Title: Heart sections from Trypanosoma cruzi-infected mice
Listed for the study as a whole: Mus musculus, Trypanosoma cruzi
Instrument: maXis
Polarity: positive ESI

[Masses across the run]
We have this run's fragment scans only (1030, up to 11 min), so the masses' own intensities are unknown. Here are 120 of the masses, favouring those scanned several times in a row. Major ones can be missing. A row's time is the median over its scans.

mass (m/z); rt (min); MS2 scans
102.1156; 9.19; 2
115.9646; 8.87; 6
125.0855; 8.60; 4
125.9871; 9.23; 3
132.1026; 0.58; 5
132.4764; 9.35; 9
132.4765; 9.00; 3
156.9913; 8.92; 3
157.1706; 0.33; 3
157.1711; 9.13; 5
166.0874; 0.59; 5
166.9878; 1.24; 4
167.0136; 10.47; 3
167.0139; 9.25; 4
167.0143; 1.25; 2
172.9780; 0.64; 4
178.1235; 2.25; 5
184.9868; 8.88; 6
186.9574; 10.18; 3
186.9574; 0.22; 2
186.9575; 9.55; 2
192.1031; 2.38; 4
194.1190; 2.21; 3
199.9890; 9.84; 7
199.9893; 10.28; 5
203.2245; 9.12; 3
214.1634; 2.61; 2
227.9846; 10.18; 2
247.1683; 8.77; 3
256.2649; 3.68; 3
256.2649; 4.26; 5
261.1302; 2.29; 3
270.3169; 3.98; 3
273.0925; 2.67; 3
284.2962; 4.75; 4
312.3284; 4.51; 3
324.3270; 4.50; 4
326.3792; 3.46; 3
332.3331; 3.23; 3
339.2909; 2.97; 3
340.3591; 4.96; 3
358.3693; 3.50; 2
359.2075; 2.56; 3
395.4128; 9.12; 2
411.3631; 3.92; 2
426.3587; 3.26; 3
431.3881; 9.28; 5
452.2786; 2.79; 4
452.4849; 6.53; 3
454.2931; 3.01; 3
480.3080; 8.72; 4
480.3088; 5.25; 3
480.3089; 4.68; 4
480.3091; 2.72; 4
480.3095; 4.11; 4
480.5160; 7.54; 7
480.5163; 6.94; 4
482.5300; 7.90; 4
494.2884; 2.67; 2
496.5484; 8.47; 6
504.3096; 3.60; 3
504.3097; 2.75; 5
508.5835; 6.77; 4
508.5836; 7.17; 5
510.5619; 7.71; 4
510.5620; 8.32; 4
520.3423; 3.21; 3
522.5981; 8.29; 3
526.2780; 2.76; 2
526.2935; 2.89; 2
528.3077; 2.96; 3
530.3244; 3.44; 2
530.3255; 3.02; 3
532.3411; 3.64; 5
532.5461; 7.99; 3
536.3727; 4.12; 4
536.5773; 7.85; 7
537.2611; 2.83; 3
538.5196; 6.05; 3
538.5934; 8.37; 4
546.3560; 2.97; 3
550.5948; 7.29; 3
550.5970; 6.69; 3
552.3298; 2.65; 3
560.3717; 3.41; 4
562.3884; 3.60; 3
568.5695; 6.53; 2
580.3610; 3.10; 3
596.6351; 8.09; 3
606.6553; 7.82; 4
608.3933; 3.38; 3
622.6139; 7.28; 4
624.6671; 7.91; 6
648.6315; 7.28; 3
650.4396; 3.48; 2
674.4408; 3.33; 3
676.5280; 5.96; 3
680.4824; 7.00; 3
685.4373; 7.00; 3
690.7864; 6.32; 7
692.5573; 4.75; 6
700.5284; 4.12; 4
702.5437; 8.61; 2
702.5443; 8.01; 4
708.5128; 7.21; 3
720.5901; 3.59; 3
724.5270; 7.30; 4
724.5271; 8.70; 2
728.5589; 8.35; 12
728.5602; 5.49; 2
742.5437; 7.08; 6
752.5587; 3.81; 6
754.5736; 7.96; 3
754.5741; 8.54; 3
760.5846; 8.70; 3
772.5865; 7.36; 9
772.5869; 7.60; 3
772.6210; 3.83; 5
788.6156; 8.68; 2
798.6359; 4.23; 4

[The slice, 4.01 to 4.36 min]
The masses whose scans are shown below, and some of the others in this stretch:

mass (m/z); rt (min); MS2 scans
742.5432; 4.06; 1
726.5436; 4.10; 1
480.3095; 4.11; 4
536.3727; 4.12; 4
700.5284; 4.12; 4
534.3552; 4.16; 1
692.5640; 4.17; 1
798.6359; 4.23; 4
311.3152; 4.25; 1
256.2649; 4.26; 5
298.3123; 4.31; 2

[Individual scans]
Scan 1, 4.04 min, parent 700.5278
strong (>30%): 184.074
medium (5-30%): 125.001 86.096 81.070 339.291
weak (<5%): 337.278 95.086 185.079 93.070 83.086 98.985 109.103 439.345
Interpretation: Level 4: C39H75NO7P+.
Peak assignments:
  339.291 = C21H39O3+
  95.086 = C7H11+
  86.096 = C5H12N+
  81.070 = C6H9+

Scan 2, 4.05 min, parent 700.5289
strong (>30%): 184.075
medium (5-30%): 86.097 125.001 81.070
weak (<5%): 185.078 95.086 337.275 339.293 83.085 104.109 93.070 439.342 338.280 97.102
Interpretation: Ion formula probably C39H75NO7P+.
Peak assignments:
  337.275 = C21H37O3+
  95.086 = C7H11+
  86.097 = C5H12N+
  81.070 = C6H9+

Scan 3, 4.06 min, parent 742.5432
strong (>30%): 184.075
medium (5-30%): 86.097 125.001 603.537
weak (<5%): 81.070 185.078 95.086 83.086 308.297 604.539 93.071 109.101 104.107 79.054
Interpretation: Formula only (level 4): ion C41H77NO8P+; adduct uncertain.
Peak assignments:
  603.537 = C39H71O4+
  86.097 = C5H12N+
  81.070 = C6H9+

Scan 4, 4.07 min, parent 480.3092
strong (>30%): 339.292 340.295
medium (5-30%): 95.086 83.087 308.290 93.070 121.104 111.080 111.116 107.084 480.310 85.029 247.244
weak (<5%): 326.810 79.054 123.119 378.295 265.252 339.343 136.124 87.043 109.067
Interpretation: LPE 18:1, C23H46NO7P, [M+H]+; lysophosphatidylethanolamine by its class-specific fragments.
Peak assignments:
  480.310 = C23H47NO7P+ (precursor)
  339.292 = C21H39O3+
  265.252 = C18H33O+
  247.244 = C18H31+
  111.116 = C8H15+
  111.080 = C7H11O+
  95.086 = C7H11+
  93.070 = C7H9+
  85.029 = C4H5O2+
  83.087 = C6H11+
  79.054 = C6H7+

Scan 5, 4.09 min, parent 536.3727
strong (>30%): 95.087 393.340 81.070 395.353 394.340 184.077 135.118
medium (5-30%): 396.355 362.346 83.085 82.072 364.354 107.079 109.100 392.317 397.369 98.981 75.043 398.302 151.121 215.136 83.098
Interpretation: Precursor ion composition C27H55NO7P+; no structure assigned.
Peak assignments:
  398.302 = C19H45NO5P+
  397.369 = C25H49O3+
  395.353 = C25H47O3+
  393.340 = C25H45O3+
  392.317 = C24H42NO3+
  135.118 = C10H15+
  83.085 = C6H11+
  81.070 = C6H9+
  75.043 = C3H7O2+

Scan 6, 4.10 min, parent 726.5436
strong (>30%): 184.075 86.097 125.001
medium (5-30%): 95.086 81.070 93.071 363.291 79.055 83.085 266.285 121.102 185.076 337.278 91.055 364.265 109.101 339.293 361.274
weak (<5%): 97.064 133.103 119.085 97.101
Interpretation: The ion is best explained as C41H77NO7P+.
Peak assignments:
  363.291 = C23H39O3+
  361.274 = C23H37O3+
  266.285 = C18H36N+
  121.102 = C9H13+
  119.085 = C9H11+
  109.101 = C8H13+
  97.101 = C7H13+
  97.064 = C6H9O+
  95.086 = C7H11+
  93.071 = C7H9+
  91.055 = C7H7+
  86.097 = C5H12N+
  83.085 = C6H11+
  81.070 = C6H9+
  79.055 = C6H7+

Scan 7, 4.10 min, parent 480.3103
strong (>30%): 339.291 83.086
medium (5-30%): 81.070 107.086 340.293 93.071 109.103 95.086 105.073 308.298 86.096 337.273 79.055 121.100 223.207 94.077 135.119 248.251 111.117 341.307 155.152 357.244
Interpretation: [M+H]+ of LPE 18:1, C23H46NO7P (rule-based lipid annotation).
Peak assignments:
  341.307 = C21H41O3+
  339.291 = C21H39O3+
  337.273 = C21H37O3+
  308.298 = C20H38NO+
  223.207 = C15H27O+
  121.100 = C9H13+
  111.117 = C8H15+
  107.086 = C8H11+
  95.086 = C7H11+
  93.071 = C7H9+
  83.086 = C6H11+
  81.070 = C6H9+
  79.055 = C6H7+

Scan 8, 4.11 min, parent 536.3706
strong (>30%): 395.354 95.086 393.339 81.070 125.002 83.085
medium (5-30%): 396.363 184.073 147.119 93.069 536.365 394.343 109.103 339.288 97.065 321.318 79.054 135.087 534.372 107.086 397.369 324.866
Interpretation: Ion formula probably C27H55NO7P+. Likely class: Glycerophospholipids.
Peak assignments:
  397.369 = C25H49O3+
  395.354 = C25H47O3+
  393.339 = C25H45O3+
  339.288 = C21H39O3+
  321.318 = C22H41O+
  109.103 = C8H13+
  107.086 = C8H11+
  97.065 = C6H9O+
  95.086 = C7H11+
  93.069 = C7H9+
  83.085 = C6H11+
  81.070 = C6H9+
  79.054 = C6H7+

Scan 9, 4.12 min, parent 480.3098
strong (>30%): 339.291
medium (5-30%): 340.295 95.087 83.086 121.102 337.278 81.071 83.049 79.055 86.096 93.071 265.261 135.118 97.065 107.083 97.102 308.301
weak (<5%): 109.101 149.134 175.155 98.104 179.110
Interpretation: lysophosphatidylethanolamine; LPE 18:1; C23H46NO7P; [M+H]+.
Peak assignments:
  339.291 = C21H39O3+
  149.134 = C11H17+
  135.118 = C10H15+
  121.102 = C9H13+
  109.101 = C8H13+
  97.102 = C7H13+
  97.065 = C6H9O+
  95.087 = C7H11+
  93.071 = C7H9+
  83.086 = C6H11+
  83.049 = C5H7O+
  81.071 = C6H9+
  79.055 = C6H7+

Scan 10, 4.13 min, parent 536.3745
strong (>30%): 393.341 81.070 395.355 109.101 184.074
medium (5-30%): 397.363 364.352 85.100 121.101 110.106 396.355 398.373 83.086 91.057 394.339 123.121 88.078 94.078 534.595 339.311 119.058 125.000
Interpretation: Formula only (level 4): ion C27H55NO7P+; adduct uncertain.
Peak assignments:
  395.355 = C25H47O3+
  393.341 = C25H45O3+
  121.101 = C9H13+
  109.101 = C8H13+
  85.100 = C6H13+
  83.086 = C6H11+
  81.070 = C6H9+

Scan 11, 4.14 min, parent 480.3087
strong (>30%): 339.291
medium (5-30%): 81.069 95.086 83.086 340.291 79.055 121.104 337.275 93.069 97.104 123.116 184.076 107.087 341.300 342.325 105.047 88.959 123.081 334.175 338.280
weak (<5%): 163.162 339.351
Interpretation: Composition C23H47NO7P+; not identified further. Likely class: Glycerophospholipids.
Peak assignments:
  339.291 = C21H39O3+
  337.275 = C21H37O3+
  123.116 = C9H15+
  123.081 = C8H11O+
  107.087 = C8H11+
  95.086 = C7H11+
  93.069 = C7H9+
  83.086 = C6H11+
  81.069 = C6H9+
  79.055 = C6H7+

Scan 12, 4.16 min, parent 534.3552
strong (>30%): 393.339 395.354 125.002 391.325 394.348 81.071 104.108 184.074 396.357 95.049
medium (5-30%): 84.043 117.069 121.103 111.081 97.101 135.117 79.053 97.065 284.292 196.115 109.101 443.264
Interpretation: Ion formula probably C27H53NO7P+. Likely class: Glycerophospholipids.
Peak assignments:
  395.354 = C25H47O3+
  394.348 = C21H49NO3P+
  393.339 = C25H45O3+
  391.325 = C25H43O3+
  135.117 = C10H15+
  121.103 = C9H13+
  117.069 = C9H9+
  111.081 = C7H11O+
  109.101 = C8H13+
  104.108 = C5H14NO+
  97.101 = C7H13+
  97.065 = C6H9O+
  95.049 = C6H7O+
  81.071 = C6H9+
  79.053 = C6H7+

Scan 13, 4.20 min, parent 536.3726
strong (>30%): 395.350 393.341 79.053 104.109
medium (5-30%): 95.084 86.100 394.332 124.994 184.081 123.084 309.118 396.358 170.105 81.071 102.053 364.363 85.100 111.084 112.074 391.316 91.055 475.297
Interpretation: LPE 22:1, C27H54NO7P, [M+H]+; lysophosphatidylethanolamine by its class-specific fragments.
Peak assignments:
  395.350 = C25H47O3+
  394.332 = C24H44NO3+
  393.341 = C25H45O3+
  95.084 = C7H11+
  91.055 = C7H7+
  85.100 = C6H13+
  81.071 = C6H9+
  79.053 = C6H7+

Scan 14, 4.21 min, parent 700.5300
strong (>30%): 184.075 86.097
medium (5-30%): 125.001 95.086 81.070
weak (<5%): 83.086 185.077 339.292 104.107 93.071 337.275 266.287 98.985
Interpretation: Ion formula probably C39H75NO7P+.
Peak assignments:
  339.292 = C21H39O3+
  95.086 = C7H11+
  86.097 = C5H12N+
  83.086 = C6H11+
  81.070 = C6H9+

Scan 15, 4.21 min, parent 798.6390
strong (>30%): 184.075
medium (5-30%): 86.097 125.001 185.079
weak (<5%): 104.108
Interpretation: [M+H]+ of PC O-38:3, C46H88NO7P (rule-based lipid annotation).
Peak assignments:
  86.097 = C5H12N+

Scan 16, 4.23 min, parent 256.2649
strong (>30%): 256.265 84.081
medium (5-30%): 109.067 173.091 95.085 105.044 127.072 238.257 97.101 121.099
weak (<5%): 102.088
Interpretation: Ion formula probably C16H34NO+.
Peak assignments:
  256.265 = C16H34NO+ (precursor)
  97.101 = C7H13+
  95.085 = C7H11+
  84.081 = C5H10N+

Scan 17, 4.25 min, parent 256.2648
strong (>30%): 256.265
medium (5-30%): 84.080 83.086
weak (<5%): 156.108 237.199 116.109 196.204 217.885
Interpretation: Ion formula probably C16H34NO+.
Structure candidates for C16H33NO [M+H]+, most likely first:
  12-pyrrolidin-1-yldodecan-1-ol, OCCCCCCCCCCCCN1CCCC1: 11%
  not listed: 89%
Peak assignments:
  256.265 = C16H34NO+ (precursor)
  84.080 = C5H10N+
  83.086 = C6H11+

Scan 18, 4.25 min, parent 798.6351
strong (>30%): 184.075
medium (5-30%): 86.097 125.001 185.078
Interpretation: ether phosphatidylcholine; PC O-38:3; C46H88NO7P; [M+H]+.
Peak assignments:
  86.097 = C5H12N+

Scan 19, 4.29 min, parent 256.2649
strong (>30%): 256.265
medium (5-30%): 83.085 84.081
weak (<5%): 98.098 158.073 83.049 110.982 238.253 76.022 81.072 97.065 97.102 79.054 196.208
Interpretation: Ion formula probably C16H34NO+.
Peak assignments:
  256.265 = C16H34NO+ (precursor)
  238.253 = C16H32N+ (loss of H2O)
  196.208 = C13H26N+ (loss of C3H8O)
  98.098 = C6H12N+
  97.102 = C7H13+
  97.065 = C6H9O+
  84.081 = C5H10N+
  83.085 = C6H11+
  83.049 = C5H7O+
  79.054 = C6H7+

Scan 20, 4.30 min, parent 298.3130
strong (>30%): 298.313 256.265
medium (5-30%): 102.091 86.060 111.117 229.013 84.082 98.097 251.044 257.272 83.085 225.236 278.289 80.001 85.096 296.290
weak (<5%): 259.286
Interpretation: Ion formula probably C19H40NO+.
Structure candidates for C19H39NO [M+H]+, most likely first:
  Hexadecanoic acid propylamide, CCCCCCCCCCCCCCCC(=O)NCCC: 22%
  not listed: 78%
Peak assignments:
  298.313 = C19H40NO+ (precursor)
  256.265 = C16H34NO+ (loss of C3H6)
  111.117 = C8H15+
  102.091 = C5H12NO+
  98.097 = C6H12N+
  86.060 = C4H8NO+
  84.082 = C5H10N+
  83.085 = C6H11+

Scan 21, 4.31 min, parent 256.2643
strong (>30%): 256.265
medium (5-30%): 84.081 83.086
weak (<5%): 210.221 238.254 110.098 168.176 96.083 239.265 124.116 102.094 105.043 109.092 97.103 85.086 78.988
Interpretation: Ion C16H34NO+, likely [M+H]+ of C16H33NO; structure open.
Peak assignments:
  256.265 = C16H34NO+ (precursor)
  238.254 = C16H32N+ (loss of H2O)
  210.221 = C14H28N+ (loss of C2H6O)
  168.176 = C11H22N+ (loss of C5H12O)
  97.103 = C7H13+
  84.081 = C5H10N+
  83.086 = C6H11+

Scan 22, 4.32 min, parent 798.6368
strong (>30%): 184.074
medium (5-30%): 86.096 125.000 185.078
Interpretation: [M+H]+ of PC O-38:3, C46H88NO7P (rule-based lipid annotation). Sum composition; the individual chains are not resolved.
Peak assignments:
  86.096 = C5H12N+

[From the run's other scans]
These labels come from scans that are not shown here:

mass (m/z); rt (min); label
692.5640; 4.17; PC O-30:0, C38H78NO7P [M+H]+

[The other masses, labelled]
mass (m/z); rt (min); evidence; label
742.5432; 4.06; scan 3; C41H77NO8P+
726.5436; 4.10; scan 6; C41H77NO7P+
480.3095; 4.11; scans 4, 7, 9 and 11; LPE 18:1, C23H46NO7P [M+H]+
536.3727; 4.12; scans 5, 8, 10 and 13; LPE 22:1, C27H54NO7P [M+H]+
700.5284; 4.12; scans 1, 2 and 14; C39H75NO7P+
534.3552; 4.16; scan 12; tentatively C27H53NO7P+
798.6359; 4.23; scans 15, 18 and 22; PC O-38:3, C46H88NO7P [M+H]+
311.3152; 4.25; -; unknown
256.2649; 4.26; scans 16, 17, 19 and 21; probably C16H33NO [M+H]+
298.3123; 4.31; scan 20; tentatively C19H40NO+